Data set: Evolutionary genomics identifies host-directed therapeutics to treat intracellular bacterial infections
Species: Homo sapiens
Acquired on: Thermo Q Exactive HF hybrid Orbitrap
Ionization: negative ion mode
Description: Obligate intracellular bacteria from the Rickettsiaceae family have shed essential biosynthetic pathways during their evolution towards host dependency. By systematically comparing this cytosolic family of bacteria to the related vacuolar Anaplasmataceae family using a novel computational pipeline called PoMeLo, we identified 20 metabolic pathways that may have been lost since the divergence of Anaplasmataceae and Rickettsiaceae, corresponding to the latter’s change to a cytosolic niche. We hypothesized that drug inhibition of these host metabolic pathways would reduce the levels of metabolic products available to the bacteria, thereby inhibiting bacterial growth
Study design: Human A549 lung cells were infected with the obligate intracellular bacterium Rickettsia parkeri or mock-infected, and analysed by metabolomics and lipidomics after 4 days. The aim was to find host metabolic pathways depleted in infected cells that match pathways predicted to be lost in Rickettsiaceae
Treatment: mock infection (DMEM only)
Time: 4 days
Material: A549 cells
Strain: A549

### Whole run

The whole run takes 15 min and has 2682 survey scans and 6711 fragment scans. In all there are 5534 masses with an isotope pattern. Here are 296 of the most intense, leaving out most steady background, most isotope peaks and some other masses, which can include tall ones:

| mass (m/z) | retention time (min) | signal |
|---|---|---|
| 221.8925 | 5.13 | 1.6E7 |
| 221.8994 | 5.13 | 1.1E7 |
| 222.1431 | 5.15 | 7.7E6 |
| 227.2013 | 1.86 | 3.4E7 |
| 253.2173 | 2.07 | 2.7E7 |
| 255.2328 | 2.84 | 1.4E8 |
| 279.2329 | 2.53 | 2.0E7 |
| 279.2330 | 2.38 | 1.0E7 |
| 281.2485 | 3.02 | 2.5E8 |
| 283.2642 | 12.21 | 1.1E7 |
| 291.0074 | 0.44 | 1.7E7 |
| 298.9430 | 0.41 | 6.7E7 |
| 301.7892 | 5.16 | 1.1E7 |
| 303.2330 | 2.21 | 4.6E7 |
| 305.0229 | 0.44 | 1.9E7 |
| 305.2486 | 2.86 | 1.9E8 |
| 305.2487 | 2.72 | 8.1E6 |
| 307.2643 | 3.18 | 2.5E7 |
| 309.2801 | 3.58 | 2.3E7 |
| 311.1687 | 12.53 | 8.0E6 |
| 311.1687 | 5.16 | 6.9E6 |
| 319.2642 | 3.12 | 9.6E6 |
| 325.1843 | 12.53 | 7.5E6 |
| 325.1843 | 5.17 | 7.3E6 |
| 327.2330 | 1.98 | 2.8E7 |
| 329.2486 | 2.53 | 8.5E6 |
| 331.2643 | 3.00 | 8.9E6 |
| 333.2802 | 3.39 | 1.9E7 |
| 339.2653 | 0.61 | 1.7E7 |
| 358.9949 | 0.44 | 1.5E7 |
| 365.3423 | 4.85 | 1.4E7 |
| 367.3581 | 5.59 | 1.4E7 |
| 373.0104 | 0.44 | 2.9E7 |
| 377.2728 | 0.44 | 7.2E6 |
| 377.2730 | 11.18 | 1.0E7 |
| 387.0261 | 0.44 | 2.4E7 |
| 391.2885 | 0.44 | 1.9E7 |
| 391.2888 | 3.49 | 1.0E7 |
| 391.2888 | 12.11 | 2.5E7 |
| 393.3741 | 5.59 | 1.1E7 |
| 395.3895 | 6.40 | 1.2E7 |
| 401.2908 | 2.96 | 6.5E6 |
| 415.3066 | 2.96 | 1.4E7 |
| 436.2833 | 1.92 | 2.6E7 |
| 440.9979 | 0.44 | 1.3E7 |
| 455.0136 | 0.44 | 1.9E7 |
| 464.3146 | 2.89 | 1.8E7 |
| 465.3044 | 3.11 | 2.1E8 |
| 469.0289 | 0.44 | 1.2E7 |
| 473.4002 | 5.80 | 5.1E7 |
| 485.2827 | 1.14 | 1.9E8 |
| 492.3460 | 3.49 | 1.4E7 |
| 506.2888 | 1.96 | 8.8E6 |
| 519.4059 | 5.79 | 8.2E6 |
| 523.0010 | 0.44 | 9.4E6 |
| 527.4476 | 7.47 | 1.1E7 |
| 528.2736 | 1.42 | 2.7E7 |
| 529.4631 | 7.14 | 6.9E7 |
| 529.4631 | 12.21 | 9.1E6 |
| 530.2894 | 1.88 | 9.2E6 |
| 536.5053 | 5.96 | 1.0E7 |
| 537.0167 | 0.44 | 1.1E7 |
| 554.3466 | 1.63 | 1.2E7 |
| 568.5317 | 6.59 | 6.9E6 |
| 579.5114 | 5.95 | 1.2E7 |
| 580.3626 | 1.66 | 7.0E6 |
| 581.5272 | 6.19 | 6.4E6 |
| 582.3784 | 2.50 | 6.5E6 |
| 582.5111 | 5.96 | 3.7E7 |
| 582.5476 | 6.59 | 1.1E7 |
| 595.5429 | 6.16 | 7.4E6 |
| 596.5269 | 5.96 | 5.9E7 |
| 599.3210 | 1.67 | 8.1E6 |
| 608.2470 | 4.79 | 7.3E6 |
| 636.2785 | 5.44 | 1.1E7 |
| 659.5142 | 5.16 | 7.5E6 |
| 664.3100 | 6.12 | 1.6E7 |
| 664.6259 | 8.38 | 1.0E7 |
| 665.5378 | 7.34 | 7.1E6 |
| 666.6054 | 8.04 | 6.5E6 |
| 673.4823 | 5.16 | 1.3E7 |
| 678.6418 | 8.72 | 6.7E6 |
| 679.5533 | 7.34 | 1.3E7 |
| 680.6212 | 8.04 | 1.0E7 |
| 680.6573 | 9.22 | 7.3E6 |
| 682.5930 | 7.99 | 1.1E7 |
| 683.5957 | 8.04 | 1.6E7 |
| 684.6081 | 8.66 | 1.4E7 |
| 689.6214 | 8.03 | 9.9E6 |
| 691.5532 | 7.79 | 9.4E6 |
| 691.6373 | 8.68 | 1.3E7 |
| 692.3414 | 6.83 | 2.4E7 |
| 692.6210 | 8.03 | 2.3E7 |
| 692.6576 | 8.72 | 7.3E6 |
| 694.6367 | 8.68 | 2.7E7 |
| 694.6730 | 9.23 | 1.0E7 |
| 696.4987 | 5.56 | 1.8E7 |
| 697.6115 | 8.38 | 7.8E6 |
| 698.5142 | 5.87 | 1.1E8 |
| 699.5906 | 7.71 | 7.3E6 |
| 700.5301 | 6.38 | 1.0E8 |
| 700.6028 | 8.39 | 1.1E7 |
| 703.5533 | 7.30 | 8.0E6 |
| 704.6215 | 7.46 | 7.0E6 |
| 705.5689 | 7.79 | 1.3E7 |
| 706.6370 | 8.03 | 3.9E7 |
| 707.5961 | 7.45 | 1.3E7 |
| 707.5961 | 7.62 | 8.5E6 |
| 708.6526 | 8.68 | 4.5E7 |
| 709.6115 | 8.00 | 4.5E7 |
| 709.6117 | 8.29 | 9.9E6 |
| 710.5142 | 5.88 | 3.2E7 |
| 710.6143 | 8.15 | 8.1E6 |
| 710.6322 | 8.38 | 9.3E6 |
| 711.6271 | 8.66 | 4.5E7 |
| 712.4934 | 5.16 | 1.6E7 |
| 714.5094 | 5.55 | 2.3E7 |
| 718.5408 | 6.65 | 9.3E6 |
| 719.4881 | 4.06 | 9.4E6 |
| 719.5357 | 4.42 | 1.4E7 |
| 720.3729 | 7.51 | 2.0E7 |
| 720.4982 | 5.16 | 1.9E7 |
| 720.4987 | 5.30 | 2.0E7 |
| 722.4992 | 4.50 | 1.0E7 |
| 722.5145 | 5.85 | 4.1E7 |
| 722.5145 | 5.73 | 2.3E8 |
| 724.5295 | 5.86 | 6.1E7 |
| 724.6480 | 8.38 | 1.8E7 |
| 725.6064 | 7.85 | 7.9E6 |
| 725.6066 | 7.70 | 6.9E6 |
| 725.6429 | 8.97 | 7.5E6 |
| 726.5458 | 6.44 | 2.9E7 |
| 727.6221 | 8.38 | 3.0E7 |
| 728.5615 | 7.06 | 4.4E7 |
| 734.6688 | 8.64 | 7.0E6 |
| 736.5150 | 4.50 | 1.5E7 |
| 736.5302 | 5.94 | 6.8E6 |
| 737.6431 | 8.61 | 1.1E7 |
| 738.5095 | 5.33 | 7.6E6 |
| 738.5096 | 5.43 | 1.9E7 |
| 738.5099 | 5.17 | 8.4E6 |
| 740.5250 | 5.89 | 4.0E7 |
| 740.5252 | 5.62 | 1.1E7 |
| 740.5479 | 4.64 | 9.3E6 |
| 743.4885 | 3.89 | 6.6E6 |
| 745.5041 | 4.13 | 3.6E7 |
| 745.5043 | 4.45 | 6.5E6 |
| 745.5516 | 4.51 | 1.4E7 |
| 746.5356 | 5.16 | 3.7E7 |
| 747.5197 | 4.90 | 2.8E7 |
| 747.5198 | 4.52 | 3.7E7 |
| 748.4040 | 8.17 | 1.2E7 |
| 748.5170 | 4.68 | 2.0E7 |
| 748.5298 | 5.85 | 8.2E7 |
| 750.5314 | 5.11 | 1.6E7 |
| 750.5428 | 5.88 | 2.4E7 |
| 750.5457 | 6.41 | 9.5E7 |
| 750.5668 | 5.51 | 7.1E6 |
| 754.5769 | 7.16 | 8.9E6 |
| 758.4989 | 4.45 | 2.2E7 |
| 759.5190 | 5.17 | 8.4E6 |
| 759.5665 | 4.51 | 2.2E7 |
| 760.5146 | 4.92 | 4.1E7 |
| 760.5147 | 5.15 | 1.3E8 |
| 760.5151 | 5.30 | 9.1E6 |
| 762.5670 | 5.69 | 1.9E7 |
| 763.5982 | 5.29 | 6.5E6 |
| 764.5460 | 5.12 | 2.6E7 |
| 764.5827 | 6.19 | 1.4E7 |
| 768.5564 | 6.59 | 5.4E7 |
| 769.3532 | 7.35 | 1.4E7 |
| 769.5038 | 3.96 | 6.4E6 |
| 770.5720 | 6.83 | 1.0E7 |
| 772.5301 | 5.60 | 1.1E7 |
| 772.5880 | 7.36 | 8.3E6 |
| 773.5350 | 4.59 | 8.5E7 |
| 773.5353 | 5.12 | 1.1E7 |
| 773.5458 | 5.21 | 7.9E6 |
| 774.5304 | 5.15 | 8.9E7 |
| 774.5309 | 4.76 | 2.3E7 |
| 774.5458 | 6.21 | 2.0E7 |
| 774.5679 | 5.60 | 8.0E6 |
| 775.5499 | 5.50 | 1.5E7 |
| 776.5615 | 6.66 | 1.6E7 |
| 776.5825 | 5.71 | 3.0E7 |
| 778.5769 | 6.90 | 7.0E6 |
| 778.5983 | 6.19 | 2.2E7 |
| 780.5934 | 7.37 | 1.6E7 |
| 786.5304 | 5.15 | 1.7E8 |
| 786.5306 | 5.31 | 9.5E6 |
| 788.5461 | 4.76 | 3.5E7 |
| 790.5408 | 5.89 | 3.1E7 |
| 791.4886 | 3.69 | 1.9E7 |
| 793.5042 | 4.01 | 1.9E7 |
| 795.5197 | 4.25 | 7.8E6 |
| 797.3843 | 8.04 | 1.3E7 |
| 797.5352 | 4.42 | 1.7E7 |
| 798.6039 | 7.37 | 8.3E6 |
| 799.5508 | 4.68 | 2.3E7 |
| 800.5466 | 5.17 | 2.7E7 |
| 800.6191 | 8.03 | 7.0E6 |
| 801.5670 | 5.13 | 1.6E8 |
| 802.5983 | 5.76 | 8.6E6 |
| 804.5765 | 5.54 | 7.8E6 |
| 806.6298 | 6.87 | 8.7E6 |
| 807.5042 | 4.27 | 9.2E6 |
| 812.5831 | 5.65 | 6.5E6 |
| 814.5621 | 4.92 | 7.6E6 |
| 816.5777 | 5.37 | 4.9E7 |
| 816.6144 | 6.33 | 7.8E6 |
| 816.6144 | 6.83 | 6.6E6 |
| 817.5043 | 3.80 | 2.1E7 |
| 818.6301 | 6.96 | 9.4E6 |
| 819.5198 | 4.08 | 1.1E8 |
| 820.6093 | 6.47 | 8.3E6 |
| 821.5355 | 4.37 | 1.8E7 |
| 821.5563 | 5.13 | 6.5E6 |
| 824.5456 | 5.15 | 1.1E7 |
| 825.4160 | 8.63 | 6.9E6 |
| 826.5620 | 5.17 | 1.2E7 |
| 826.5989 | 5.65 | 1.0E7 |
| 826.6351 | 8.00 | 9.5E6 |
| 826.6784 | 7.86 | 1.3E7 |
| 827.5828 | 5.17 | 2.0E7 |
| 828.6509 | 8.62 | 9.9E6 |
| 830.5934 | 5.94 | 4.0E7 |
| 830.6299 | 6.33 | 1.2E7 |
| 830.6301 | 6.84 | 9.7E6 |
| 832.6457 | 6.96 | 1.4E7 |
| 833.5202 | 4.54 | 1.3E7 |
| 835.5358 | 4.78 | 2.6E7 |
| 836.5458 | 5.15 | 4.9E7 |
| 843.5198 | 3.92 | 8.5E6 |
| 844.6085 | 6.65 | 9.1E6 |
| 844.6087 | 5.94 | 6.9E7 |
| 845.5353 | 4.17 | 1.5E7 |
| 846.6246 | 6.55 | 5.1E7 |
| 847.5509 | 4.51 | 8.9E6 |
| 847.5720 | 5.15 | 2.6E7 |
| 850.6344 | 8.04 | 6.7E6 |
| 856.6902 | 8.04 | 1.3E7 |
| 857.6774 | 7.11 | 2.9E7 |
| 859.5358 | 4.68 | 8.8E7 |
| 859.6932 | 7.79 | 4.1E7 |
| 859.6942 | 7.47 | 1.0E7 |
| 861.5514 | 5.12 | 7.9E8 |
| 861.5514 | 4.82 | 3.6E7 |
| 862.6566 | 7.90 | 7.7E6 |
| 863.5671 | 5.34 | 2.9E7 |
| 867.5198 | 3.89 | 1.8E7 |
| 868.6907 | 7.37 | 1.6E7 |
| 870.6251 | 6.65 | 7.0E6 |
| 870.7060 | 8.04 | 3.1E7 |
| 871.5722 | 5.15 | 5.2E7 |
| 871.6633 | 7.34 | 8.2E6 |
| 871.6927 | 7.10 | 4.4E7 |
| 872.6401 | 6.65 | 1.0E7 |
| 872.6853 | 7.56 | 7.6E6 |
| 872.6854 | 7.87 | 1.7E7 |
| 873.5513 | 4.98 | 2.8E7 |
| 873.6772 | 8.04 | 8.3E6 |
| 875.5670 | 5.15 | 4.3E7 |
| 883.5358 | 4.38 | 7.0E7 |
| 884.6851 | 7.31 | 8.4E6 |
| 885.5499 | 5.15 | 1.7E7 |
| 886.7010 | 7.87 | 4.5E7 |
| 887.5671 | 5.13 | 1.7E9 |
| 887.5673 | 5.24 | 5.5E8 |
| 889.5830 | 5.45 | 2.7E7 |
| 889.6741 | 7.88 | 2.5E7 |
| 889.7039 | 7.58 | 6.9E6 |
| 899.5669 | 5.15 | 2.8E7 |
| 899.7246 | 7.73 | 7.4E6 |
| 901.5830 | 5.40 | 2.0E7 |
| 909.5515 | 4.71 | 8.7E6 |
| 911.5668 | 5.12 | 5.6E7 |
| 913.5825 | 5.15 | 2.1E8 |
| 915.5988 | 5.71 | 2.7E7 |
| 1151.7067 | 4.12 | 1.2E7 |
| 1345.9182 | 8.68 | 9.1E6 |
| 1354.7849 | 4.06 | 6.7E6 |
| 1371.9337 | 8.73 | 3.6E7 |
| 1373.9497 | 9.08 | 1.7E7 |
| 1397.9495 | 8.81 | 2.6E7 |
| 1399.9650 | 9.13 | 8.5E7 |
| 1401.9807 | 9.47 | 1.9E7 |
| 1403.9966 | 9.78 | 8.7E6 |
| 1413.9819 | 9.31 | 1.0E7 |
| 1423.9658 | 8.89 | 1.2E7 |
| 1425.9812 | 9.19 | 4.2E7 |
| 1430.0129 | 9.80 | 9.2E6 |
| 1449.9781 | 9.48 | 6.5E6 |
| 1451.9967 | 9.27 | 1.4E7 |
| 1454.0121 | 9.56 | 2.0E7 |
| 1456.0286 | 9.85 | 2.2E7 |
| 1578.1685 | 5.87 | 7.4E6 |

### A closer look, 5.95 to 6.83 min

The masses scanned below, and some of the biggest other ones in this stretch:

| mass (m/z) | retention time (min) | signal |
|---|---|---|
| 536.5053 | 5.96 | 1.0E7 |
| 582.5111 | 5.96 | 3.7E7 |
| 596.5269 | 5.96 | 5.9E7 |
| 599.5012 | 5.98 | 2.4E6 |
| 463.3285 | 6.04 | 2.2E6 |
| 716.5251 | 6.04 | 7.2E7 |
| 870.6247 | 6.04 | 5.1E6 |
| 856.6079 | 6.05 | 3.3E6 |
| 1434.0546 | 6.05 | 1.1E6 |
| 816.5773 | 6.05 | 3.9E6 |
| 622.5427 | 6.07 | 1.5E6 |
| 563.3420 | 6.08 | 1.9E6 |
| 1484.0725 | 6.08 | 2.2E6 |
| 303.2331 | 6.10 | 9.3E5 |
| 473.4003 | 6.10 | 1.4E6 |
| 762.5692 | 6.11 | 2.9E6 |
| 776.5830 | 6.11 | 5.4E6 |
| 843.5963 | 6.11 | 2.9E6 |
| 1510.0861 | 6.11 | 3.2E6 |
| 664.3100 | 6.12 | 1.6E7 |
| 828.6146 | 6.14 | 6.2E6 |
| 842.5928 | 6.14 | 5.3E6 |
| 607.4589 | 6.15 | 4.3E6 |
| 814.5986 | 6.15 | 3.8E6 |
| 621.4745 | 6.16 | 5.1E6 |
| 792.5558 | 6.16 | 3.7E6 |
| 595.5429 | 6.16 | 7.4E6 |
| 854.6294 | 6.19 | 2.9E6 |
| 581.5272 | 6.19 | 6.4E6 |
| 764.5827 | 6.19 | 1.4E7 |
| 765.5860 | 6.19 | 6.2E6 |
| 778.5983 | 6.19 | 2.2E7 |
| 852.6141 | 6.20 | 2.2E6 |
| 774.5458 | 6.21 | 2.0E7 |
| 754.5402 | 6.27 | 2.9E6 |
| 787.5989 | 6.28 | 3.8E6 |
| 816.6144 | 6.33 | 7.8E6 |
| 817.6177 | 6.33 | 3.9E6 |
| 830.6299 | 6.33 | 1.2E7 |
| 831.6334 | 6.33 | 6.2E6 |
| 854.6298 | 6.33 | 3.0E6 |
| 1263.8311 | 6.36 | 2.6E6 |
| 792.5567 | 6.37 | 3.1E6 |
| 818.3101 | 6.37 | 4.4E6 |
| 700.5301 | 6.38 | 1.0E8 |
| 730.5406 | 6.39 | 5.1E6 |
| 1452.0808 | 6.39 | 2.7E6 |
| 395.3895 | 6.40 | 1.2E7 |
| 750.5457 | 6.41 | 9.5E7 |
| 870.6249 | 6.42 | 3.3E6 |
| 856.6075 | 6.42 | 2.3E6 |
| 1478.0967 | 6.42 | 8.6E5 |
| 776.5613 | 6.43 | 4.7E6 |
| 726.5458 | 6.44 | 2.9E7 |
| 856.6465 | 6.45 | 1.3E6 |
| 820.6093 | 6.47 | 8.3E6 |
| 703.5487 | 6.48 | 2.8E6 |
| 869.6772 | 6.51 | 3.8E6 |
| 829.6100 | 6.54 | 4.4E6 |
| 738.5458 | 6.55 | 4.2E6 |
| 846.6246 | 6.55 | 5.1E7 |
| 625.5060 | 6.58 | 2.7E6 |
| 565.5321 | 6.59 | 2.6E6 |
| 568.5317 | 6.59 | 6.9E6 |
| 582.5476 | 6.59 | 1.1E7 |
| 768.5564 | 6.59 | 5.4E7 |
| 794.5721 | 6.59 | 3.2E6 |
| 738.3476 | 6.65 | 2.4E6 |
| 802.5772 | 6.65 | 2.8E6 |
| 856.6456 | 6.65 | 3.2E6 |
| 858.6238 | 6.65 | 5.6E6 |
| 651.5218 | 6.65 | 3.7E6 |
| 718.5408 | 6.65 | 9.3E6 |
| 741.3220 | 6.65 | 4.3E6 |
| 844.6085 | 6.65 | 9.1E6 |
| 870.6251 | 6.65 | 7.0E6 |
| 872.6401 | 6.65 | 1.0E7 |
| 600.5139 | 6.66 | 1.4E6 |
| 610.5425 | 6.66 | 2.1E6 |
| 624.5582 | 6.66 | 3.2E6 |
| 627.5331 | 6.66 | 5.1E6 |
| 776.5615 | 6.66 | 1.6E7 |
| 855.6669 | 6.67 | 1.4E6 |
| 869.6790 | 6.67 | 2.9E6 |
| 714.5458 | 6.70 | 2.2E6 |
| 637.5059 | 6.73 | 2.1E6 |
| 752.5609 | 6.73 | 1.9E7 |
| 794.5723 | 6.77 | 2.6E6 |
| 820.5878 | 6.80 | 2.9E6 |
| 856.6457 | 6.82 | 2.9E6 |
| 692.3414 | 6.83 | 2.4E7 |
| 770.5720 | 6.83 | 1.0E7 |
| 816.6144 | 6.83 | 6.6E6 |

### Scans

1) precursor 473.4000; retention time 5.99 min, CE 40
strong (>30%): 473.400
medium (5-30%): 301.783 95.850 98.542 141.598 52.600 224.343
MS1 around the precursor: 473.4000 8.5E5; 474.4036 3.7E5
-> The ion is C31H53O3-. This scan alone may not settle the call.

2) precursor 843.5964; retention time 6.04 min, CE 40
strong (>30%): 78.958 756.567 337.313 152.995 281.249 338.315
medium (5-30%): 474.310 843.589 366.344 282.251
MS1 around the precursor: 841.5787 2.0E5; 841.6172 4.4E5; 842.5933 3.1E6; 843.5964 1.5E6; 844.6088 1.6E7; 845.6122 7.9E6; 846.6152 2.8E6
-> The ion is C46H85NO10P-. The selected precursor is its M+1 isotope peak.

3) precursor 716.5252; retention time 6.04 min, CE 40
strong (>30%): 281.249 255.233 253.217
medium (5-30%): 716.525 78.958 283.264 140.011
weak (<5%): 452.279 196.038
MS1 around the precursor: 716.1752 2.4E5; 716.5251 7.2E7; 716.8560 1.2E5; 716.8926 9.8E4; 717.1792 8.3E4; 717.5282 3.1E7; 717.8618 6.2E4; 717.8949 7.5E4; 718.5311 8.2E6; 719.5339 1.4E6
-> Fragments are those of a phosphatidylethanolamine. Mass fits PE 16:0_18:1, C39H76NO8P, as [M-H]-.
Fragment ions:
  m/z 140.011 C2H7NO4P-
  m/z 253.217 C16H29O2-
  m/z 255.233 C16H31O2-
  m/z 281.249 C18H33O2-
  m/z 283.264 C18H35O2-
  m/z 716.525 C39H75NO8P- precursor

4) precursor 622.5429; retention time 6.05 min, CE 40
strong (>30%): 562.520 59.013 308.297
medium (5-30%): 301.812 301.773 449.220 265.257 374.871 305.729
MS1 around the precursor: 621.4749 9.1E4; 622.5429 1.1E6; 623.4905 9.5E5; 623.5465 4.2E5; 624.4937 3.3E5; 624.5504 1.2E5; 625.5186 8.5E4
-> Ion formula probably C38H72NO5-. This scan alone may not settle the call.

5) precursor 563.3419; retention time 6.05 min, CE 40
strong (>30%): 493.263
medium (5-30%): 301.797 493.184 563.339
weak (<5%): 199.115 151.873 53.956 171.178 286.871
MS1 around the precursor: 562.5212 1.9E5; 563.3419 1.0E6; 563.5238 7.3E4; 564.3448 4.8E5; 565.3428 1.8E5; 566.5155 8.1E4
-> Unassigned.

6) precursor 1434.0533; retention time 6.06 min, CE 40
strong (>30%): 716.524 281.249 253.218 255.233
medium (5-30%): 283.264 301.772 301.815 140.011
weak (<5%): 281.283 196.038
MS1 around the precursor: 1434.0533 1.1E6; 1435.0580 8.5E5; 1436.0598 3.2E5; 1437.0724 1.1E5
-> Appears at about the same time as scan 3, and together they fit one molecule, C39H76NO8P, as [M-H]- there and [2M-H]- here. So this ion is probably C78H151N2O16P2-.
Fragment ions:
  m/z 140.011 C2H7NO4P-
  m/z 253.218 C16H29O2-
  m/z 255.233 C16H31O2-
  m/z 281.249 C18H33O2-
  m/z 283.264 C18H35O2-

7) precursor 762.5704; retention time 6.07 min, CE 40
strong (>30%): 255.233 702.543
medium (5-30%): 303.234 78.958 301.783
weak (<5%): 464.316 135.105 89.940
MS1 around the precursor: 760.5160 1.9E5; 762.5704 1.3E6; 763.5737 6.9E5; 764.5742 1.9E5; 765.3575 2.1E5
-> Likely formula C40H80NO7P ([M+HCOO]-, ion C41H81NO9P-). Confidence 0.73. Likely class: Glycerophospholipids.
Fragment ions:
  m/z 255.233 C16H31O2-
  m/z 702.543 C39H77NO7P- loss of C2H4O2

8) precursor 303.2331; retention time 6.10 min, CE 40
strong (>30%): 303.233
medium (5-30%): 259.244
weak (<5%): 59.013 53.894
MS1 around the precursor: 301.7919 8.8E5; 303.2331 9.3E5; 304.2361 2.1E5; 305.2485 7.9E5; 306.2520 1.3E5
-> Likely formula C20H32O2 ([M-H]-, ion C20H31O2-). This scan alone may not settle the call. Confidence 0.72.
Fragment ions:
  m/z 59.013 C2H3O2-
  m/z 259.244 C19H31- loss of CO2
  m/z 303.233 C20H31O2- precursor

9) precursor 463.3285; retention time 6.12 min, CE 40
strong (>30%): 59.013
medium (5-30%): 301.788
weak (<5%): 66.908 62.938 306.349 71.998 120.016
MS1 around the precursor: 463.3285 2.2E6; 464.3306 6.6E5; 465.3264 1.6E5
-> Ion formula probably C24H47O8-. This scan alone may not settle the call.

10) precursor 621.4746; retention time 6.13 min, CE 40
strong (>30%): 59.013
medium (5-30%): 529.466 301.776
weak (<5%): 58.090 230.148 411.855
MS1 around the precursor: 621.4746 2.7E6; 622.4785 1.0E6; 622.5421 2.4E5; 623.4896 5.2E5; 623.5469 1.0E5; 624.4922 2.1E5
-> Likely formula C37H66O7 ([M-H]-, ion C37H65O7-).

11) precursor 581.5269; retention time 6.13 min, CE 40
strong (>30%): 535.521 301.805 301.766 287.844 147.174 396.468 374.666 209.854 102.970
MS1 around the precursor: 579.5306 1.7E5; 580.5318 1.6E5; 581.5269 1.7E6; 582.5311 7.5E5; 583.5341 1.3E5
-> Ion formula probably C35H69N2O4-. This scan alone may not settle the call. Some main peaks are unassigned, so the spectrum may be mixed.

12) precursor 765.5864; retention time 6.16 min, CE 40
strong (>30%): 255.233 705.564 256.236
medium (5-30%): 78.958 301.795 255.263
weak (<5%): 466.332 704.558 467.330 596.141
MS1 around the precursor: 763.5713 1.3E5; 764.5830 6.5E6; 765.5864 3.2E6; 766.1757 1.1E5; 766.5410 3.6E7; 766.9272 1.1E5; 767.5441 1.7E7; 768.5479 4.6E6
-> The ion is C41H83NO9P-. The selected precursor is its M+1 isotope peak.

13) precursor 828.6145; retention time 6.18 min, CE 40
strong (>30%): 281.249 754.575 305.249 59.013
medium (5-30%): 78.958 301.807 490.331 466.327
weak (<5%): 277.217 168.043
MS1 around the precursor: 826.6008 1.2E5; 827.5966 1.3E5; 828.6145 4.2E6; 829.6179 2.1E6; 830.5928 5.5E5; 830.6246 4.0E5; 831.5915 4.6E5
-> Tentatively the lipid PC O-36:3 (C44H84NO7P, [M+CH3COO]-). Confidence 0.71.
Fragment ions:
  m/z 277.217 C18H29O2-
  m/z 281.249 C18H33O2-
  m/z 305.249 C20H33O2-
  m/z 490.331 C25H49NO6P-
  m/z 754.575 C43H81NO7P- loss of C3H6O2

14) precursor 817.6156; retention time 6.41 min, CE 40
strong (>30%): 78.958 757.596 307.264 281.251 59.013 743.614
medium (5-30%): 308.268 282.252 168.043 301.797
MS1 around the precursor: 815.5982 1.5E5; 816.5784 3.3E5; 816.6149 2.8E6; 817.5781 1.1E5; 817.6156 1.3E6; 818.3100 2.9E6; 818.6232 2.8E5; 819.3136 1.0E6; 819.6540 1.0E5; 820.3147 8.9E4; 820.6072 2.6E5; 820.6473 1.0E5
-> The ion is C45H87NO9P-. The selected precursor is its M+1 isotope peak.

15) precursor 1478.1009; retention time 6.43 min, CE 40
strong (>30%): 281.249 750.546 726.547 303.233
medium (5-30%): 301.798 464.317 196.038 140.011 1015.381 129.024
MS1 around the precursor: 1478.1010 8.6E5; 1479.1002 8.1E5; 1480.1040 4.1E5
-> Ion formula probably C84H155N2O14P2-. Another ion of the same compound would help confirm this. Confidence 0.80.
Fragment ions:
  m/z 196.038 C5H11NO5P-
  m/z 281.249 C18H33O2-
  m/z 303.233 C20H31O2-
  m/z 464.317 C30H42NO3-

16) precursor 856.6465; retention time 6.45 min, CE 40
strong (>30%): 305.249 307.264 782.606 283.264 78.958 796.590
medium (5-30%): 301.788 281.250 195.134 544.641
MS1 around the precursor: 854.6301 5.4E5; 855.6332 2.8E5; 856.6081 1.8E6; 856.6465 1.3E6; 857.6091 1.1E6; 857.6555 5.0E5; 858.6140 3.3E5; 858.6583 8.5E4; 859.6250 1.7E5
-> Likely formula C46H88NO7P ([M+CH3COO]-, ion C48H91NO9P-). This scan alone may not settle the call. Confidence 0.90. The spectrum may be mixed.
Fragment ions:
  m/z 283.264 C18H35O2-
  m/z 305.249 C20H33O2-
  m/z 307.264 C20H35O2-
  m/z 782.606 C45H85NO7P- loss of C3H6O2

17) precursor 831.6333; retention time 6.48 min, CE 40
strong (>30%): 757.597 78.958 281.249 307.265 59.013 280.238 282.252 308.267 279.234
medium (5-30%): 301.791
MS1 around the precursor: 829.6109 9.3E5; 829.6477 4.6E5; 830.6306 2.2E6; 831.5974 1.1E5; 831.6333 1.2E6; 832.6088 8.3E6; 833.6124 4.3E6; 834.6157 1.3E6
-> The ion is C46H89NO9P-. The selected precursor is its M+1 isotope peak.

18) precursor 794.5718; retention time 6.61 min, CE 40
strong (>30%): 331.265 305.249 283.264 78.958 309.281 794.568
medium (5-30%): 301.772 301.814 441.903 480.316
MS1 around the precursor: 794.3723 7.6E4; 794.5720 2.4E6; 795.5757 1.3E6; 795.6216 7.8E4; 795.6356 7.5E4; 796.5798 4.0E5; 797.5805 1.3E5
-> Likely formula C45H82NO8P ([M-H]-, ion C45H81NO8P-). Confidence 0.97.
Fragment ions:
  m/z 283.264 C18H35O2-
  m/z 305.249 C20H33O2-
  m/z 331.265 C22H35O2-
  m/z 794.568 C45H81NO8P- precursor

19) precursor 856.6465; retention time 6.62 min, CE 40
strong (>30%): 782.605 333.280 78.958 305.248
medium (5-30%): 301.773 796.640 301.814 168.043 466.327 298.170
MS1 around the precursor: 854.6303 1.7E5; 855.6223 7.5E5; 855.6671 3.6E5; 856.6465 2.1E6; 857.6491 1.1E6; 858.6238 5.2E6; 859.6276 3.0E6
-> Likely formula C46H88NO7P ([M+CH3COO]-, ion C48H91NO9P-). Confidence 0.96. Likely class: Glycerophospholipids.
Fragment ions:
  m/z 168.043 C4H11NO4P-
  m/z 305.248 C20H33O2-
  m/z 333.280 C22H37O2-
  m/z 782.605 C45H85NO7P- loss of C3H6O2

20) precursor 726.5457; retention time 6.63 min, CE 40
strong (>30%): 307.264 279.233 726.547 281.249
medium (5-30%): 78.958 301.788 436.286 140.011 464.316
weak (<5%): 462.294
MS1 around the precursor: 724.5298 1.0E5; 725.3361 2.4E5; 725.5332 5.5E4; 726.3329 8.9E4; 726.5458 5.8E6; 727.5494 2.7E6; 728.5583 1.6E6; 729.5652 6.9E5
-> Likely formula C41H78NO7P ([M-H]-, ion C41H77NO7P-). Confidence 0.98. Likely class: Glycerophospholipids.
Fragment ions:
  m/z 140.011 C2H7NO4P-
  m/z 279.233 C18H31O2-
  m/z 281.249 C18H33O2-
  m/z 307.264 C20H35O2-
  m/z 726.547 C41H77NO7P- precursor

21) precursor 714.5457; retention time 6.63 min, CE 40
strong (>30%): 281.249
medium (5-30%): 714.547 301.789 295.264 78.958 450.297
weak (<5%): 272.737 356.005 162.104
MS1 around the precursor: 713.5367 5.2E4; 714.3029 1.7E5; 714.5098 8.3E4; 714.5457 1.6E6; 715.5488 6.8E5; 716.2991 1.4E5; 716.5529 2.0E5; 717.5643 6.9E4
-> Likely formula C40H78NO7P ([M-H]-, ion C40H77NO7P-). Confidence 0.98. Likely class: Glycerophospholipids.
Fragment ions:
  m/z 281.249 C18H33O2-
  m/z 295.264 C19H35O2-
  m/z 714.547 C40H77NO7P- precursor

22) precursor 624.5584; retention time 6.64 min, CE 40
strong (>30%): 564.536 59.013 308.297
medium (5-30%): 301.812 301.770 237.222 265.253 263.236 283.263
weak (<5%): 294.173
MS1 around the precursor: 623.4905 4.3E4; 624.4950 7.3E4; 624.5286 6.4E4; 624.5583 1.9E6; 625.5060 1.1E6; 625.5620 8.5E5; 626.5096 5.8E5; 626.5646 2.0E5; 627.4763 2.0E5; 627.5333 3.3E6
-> The ion is C38H74NO5-.

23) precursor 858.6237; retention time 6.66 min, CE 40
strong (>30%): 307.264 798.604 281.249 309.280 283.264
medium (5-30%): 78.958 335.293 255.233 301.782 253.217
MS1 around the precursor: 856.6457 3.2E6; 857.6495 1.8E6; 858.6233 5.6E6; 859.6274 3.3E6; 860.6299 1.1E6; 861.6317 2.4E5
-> [M+HCOO]- of PC 38:2, C46H88NO8P (rule-based lipid annotation).
Fragment ions:
  m/z 253.217 C16H29O2-
  m/z 255.233 C16H31O2-
  m/z 281.249 C18H33O2-
  m/z 283.264 C18H35O2-
  m/z 307.264 C20H35O2-
  m/z 309.280 C20H37O2-

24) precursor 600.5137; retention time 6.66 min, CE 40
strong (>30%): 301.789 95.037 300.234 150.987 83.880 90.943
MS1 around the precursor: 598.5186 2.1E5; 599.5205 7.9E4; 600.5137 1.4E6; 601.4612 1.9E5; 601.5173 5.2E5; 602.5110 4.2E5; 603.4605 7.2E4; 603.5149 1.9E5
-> Appears at about the same time as scan 22, and together they fit one molecule, C36H71NO3, as [M+CH3COO]- there and [M+Cl]- here. Going by this scan only: Reads as inorganic or metal-containing ion. Confidence 0.65.

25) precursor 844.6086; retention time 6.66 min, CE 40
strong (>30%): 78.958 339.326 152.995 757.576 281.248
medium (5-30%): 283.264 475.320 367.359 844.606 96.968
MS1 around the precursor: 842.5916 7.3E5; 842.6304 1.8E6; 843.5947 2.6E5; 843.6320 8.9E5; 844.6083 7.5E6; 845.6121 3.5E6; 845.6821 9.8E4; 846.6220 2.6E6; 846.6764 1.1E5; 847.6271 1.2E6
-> Fragments are those of a phosphatidylserine. Mass fits PS 18:1_22:0, C46H88NO10P, as [M-H]-.
Fragment ions:
  m/z 152.995 C3H6O5P-
  m/z 281.248 C18H33O2-
  m/z 283.264 C18H35O2-
  m/z 339.326 C22H43O2-
  m/z 367.359 C24H47O2-
  m/z 475.320 C25H48O6P-
  m/z 757.576 C43H82O8P- loss of C3H5NO2
  m/z 844.606 C46H87NO10P- precursor

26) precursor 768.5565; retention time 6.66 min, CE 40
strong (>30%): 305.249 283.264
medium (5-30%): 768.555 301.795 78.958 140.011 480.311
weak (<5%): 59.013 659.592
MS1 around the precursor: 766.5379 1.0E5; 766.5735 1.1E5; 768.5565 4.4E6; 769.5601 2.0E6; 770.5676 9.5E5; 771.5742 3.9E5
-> Lipid: PE 18:0_20:3 (C43H80NO8P, [M-H]-).
Fragment ions:
  m/z 78.958 O3P-
  m/z 140.011 C2H7NO4P-
  m/z 283.264 C18H35O2-
  m/z 305.249 C20H33O2-
  m/z 768.555 C43H79NO8P- precursor

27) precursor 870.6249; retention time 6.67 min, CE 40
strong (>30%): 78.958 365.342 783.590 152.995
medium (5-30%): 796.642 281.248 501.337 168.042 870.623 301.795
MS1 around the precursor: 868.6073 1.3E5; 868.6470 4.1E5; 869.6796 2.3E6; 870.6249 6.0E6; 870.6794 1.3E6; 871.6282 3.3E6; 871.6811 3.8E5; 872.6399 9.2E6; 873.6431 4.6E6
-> PS 18:1_24:1, C48H90NO10P, [M-H]-; phosphatidylserine by its class-specific fragments.
Fragment ions:
  m/z 152.995 C3H6O5P-
  m/z 168.042 C4H11NO4P-
  m/z 281.248 C18H33O2-
  m/z 365.342 C24H45O2-
  m/z 783.590 C45H84O8P- loss of C3H5NO2
  m/z 870.623 C48H89NO10P- precursor

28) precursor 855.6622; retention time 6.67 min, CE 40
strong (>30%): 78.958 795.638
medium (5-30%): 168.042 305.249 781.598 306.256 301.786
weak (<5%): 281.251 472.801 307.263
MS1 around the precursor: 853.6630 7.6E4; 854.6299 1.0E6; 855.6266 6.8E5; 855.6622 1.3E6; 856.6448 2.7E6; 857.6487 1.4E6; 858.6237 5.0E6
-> sphingomyelin; SM 42:3;O2; C47H91N2O6P; [M+HCOO]-.
Fragment ions:
  m/z 168.042 C4H11NO4P-
  m/z 305.249 C20H33O2-
  m/z 781.598 C45H84NO7P-•
  m/z 795.638 C46H88N2O6P- loss of C2H4O2

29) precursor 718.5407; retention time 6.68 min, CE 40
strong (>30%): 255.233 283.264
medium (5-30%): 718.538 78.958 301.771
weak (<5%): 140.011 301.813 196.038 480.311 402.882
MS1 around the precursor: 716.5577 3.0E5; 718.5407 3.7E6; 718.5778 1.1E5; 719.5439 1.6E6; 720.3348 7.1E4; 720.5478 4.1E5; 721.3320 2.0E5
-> Fragments are those of a phosphatidylethanolamine. Mass fits PE 16:0_18:0, C39H78NO8P, as [M-H]-.
Fragment ions:
  m/z 78.958 O3P-
  m/z 140.011 C2H7NO4P-
  m/z 255.233 C16H31O2-
  m/z 283.264 C18H35O2-
  m/z 718.538 C39H77NO8P- precursor

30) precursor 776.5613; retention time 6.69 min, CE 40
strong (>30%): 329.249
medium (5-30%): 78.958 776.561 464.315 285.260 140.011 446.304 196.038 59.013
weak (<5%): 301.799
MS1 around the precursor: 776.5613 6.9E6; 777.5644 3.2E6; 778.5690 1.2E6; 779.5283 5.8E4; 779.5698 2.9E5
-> Likely formula C45H80NO7P ([M-H]-, ion C45H79NO7P-). Confidence 1.00. Likely class: Glycerophospholipids.
Fragment ions:
  m/z 140.011 C2H7NO4P-
  m/z 196.038 C5H11NO5P-
  m/z 329.249 C22H33O2-
  m/z 446.304 C23H45NO5P-
  m/z 464.315 C23H47NO6P-
  m/z 776.561 C45H79NO7P- precursor

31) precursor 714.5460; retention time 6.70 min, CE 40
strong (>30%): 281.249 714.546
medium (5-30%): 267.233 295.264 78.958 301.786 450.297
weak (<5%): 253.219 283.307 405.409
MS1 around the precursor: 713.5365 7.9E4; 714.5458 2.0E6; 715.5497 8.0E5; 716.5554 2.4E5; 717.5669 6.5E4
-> Likely formula C40H78NO7P ([M-H]-, ion C40H77NO7P-). Confidence 0.97. Likely class: Glycerophospholipids.
Fragment ions:
  m/z 267.233 C17H31O2-
  m/z 281.249 C18H33O2-
  m/z 295.264 C19H35O2-
  m/z 450.297 C22H45NO6P-
  m/z 714.546 C40H77NO7P- precursor

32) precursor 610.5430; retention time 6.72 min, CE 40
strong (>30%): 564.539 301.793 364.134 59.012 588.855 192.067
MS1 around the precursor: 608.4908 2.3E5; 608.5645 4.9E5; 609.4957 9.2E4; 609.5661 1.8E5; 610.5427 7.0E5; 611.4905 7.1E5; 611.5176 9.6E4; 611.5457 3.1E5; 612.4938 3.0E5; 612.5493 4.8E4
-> Elutes with scan 22, and the two masses fit one molecule, C36H71NO3, as [M+CH3COO]- there and [M+HCOO]- here. That would make the ion C37H72NO5-.

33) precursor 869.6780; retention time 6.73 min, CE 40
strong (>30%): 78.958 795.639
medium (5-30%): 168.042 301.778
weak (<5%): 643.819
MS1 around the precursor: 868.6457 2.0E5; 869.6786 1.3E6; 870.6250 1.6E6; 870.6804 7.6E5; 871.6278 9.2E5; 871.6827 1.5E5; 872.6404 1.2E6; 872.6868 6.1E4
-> The ion is C49H94N2O8P-.

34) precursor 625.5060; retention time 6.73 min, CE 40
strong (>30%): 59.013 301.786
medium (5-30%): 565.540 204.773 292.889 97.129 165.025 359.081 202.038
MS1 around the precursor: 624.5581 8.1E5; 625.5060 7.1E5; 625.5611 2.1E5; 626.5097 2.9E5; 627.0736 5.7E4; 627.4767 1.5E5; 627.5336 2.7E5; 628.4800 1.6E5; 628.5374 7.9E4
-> Ion formula probably C37H69O7-. This scan alone may not settle the call.

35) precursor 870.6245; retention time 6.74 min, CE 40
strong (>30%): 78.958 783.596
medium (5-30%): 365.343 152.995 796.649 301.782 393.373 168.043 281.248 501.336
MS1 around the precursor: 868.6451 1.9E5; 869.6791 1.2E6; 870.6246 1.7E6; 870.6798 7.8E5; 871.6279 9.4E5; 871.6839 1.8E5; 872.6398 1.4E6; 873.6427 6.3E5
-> The ion is C48H89NO10P-.

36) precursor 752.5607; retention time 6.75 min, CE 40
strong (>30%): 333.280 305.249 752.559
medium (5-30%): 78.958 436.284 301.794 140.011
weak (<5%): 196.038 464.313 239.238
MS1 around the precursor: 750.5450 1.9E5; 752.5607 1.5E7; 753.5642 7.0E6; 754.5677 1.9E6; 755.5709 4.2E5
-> Likely formula C43H80NO7P ([M-H]-, ion C43H79NO7P-). Confidence 0.92. Likely class: Glycerophospholipids. This scan alone may not settle the call.
Fragment ions:
  m/z 140.011 C2H7NO4P-
  m/z 305.249 C20H33O2-
  m/z 333.280 C22H37O2-
  m/z 436.284 C21H43NO6P-
  m/z 752.559 C43H79NO7P- precursor

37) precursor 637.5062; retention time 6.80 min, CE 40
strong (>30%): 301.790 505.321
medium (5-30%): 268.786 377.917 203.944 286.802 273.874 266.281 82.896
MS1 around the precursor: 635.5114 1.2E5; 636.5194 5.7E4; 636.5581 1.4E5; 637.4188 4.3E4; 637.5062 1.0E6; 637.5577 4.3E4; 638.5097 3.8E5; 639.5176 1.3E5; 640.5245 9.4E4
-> Reads as inorganic or metal-containing ion. Confidence 0.65.

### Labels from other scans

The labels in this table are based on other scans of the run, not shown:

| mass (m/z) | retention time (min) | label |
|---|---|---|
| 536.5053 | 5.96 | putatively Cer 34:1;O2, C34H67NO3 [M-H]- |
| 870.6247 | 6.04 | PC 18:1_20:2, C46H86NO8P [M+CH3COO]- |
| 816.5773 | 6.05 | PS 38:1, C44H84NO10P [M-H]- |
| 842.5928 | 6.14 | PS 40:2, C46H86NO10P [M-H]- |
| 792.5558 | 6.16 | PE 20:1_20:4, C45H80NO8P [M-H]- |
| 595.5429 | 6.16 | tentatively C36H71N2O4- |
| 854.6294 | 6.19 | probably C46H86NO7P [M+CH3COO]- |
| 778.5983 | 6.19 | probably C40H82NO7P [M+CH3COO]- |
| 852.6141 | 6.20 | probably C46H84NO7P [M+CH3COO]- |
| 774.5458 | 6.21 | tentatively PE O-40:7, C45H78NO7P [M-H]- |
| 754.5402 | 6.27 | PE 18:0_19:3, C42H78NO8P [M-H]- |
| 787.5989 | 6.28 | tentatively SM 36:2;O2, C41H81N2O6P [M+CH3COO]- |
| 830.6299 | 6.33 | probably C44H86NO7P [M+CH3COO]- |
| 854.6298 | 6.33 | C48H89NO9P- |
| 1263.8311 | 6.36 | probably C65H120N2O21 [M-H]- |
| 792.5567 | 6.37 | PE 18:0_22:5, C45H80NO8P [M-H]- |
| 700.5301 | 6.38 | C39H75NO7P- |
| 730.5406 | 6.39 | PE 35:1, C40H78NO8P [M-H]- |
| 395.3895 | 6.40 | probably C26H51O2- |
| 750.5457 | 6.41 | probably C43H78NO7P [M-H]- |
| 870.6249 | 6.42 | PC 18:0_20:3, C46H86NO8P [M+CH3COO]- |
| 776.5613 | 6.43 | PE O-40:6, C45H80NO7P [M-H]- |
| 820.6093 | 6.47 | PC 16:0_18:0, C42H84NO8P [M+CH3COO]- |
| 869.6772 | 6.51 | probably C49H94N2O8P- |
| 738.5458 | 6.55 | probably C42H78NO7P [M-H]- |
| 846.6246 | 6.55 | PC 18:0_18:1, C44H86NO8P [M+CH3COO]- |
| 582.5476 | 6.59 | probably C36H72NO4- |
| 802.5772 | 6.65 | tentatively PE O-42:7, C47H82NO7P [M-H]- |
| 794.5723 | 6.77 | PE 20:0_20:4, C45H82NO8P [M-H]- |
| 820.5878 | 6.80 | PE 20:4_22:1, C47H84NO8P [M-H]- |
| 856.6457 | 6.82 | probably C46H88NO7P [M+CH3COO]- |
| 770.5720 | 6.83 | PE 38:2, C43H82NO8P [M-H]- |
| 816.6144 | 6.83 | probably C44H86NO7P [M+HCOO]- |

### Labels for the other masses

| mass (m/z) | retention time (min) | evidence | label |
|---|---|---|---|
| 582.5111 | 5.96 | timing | probably [M+HCOO]- of the molecule that gives 536.5053 (putatively Cer 34:1;O2) |
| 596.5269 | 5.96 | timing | probably [M+CH3COO]- of the molecule that gives 536.5053 (putatively Cer 34:1;O2) |
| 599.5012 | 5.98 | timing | probably [M+NO3]- of the molecule that gives 536.5053 (putatively Cer 34:1;O2) |
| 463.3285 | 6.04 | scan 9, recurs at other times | tentatively C24H47O8- (perhaps background, or a peak's tail) |
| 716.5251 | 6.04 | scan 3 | PE 16:0_18:1, C39H76NO8P [M-H]- |
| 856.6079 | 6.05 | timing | probably [M+HCOO]- of the molecule that gives 870.6247 (PC 18:1_20:2) |
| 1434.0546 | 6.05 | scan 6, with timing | probably [2M-H]- of the molecule that gives 716.5251 (PE 16:0_18:1) |
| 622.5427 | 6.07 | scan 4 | tentatively C38H72NO5- |
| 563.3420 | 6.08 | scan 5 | unknown |
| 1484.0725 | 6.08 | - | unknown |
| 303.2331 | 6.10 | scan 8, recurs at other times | probably C20H32O2 [M-H]- (perhaps background, or a peak's tail) |
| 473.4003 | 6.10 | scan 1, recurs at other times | probably C31H53O3- (perhaps background, or a peak's tail) |
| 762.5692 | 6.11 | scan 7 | probably C40H80NO7P [M+HCOO]- |
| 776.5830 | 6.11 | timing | probably [M+CH3COO]- of the molecule that gives 762.5692 (C40H80NO7P) |
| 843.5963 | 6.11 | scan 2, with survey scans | probably an isotope peak of 842.5928 |
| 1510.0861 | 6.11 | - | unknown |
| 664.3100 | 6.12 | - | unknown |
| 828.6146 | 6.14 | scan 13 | tentatively PC O-36:3, C44H84NO7P [M+CH3COO]- |
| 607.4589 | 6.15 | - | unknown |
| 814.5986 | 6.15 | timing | probably [M+HCOO]- of the molecule that gives 828.6146 (tentatively PC O-36:3) |
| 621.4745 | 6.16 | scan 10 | probably C37H66O7 [M-H]- |
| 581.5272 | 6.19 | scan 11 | tentatively C35H69N2O4- (the spectrum may be mixed) |
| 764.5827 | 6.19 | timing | probably [M+HCOO]- of the molecule that gives 778.5983 (C40H82NO7P) |
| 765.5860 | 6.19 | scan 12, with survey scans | probably an isotope peak of 764.5827 |
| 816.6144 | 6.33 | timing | probably [M+HCOO]- of the molecule that gives 830.6299 (C44H86NO7P) |
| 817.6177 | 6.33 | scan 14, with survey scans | probably an isotope peak of 816.6144 |
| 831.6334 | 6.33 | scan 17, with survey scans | probably an isotope peak of 830.6299 |
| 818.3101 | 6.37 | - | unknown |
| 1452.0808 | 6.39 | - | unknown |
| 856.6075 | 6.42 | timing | probably [M+HCOO]- of the molecule that gives 870.6249 (PC 18:0_20:3) |
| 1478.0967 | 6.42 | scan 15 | tentatively C84H155N2O14P2- |
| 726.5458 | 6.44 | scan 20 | probably C41H78NO7P [M-H]- |
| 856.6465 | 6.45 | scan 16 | probably C46H88NO7P [M+CH3COO]- (the spectrum may be mixed) |
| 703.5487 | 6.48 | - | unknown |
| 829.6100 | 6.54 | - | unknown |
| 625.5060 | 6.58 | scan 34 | tentatively C37H69O7- |
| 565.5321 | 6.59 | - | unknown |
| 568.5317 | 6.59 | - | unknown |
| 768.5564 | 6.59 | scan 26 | PE 18:0_20:3, C43H80NO8P [M-H]- |
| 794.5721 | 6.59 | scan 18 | probably C45H82NO8P [M-H]- |
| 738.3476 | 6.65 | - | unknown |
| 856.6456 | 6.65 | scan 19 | probably C46H88NO7P [M+CH3COO]- |
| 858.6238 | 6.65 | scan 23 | PC 38:2, C46H88NO8P [M+HCOO]- |
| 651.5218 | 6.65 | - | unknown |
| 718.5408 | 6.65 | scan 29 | PE 16:0_18:0, C39H78NO8P [M-H]- |
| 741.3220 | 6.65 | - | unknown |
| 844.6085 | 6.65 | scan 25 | PS 18:1_22:0, C46H88NO10P [M-H]- |
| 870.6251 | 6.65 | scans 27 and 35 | PS 18:1_24:1, C48H90NO10P [M-H]- |
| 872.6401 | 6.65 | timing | probably [M+CH3COO]- of the molecule that gives 858.6238 (PC 38:2) |
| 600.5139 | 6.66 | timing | probably [M+Cl]- of the molecule that gives 624.5582 (C36H71NO3) |
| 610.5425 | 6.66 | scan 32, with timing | probably [M+HCOO]- of the molecule that gives 624.5582 (C36H71NO3) |
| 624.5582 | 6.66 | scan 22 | probably C38H74NO5-, which with 610.5425, 600.5139 and 627.5331 fits [M+CH3COO]- of C36H71NO3 |
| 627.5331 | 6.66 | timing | probably [M+NO3]- of the molecule that gives 624.5582 (C36H71NO3) |
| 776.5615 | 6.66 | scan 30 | probably C45H80NO7P [M-H]- |
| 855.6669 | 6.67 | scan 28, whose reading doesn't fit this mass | unknown |
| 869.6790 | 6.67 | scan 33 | probably C49H94N2O8P- |
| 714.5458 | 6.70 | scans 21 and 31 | probably C40H78NO7P [M-H]- |
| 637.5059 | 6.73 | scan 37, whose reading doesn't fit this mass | unknown |
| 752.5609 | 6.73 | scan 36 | probably C43H80NO7P [M-H]- |
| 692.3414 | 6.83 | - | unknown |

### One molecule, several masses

- At 5.96 min, 4 masses probably come from one molecule, putatively Cer 34:1;O2 (C34H67NO3): 536.5053 [M-H]-, 582.5111 [M+HCOO]-, 596.5269 [M+CH3COO]- and 599.5012 [M+NO3]-.
- At 6.04 min, 2 masses probably come from one molecule, PE 16:0_18:1 (C39H76NO8P): 716.5251 [M-H]- and 1434.0546 [2M-H]-.
- At 6.04 min, 2 masses probably come from one molecule, PC 18:1_20:2 (C46H86NO8P): 870.6247 [M+CH3COO]- and 856.6079 [M+HCOO]-.
- At 6.11 min, 2 masses probably come from one molecule, C40H80NO7P: 762.5692 [M+HCOO]- and 776.5830 [M+CH3COO]-.
- At 6.14 min, 2 masses probably come from one molecule, tentatively PC O-36:3 (C44H84NO7P): 828.6146 [M+CH3COO]- and 814.5986 [M+HCOO]-.
- At 6.19 min, 2 masses probably come from one molecule, C40H82NO7P: 778.5983 [M+CH3COO]- and 764.5827 [M+HCOO]-.
- At 6.33 min, 2 masses probably come from one molecule, C44H86NO7P: 830.6299 [M+CH3COO]- and 816.6144 [M+HCOO]-.
- At 6.42 min, 2 masses probably come from one molecule, PC 18:0_20:3 (C46H86NO8P): 870.6249 [M+CH3COO]- and 856.6075 [M+HCOO]-.
- At 6.65 min, 2 masses probably come from one molecule, PC 38:2 (C46H88NO8P): 858.6238 [M+HCOO]- and 872.6401 [M+CH3COO]-.
- At 6.66 min, 4 masses probably come from one molecule, C36H71NO3: 624.5582 [M+CH3COO]-, 610.5425 [M+HCOO]-, 600.5139 [M+Cl]- and 627.5331 [M+NO3]-.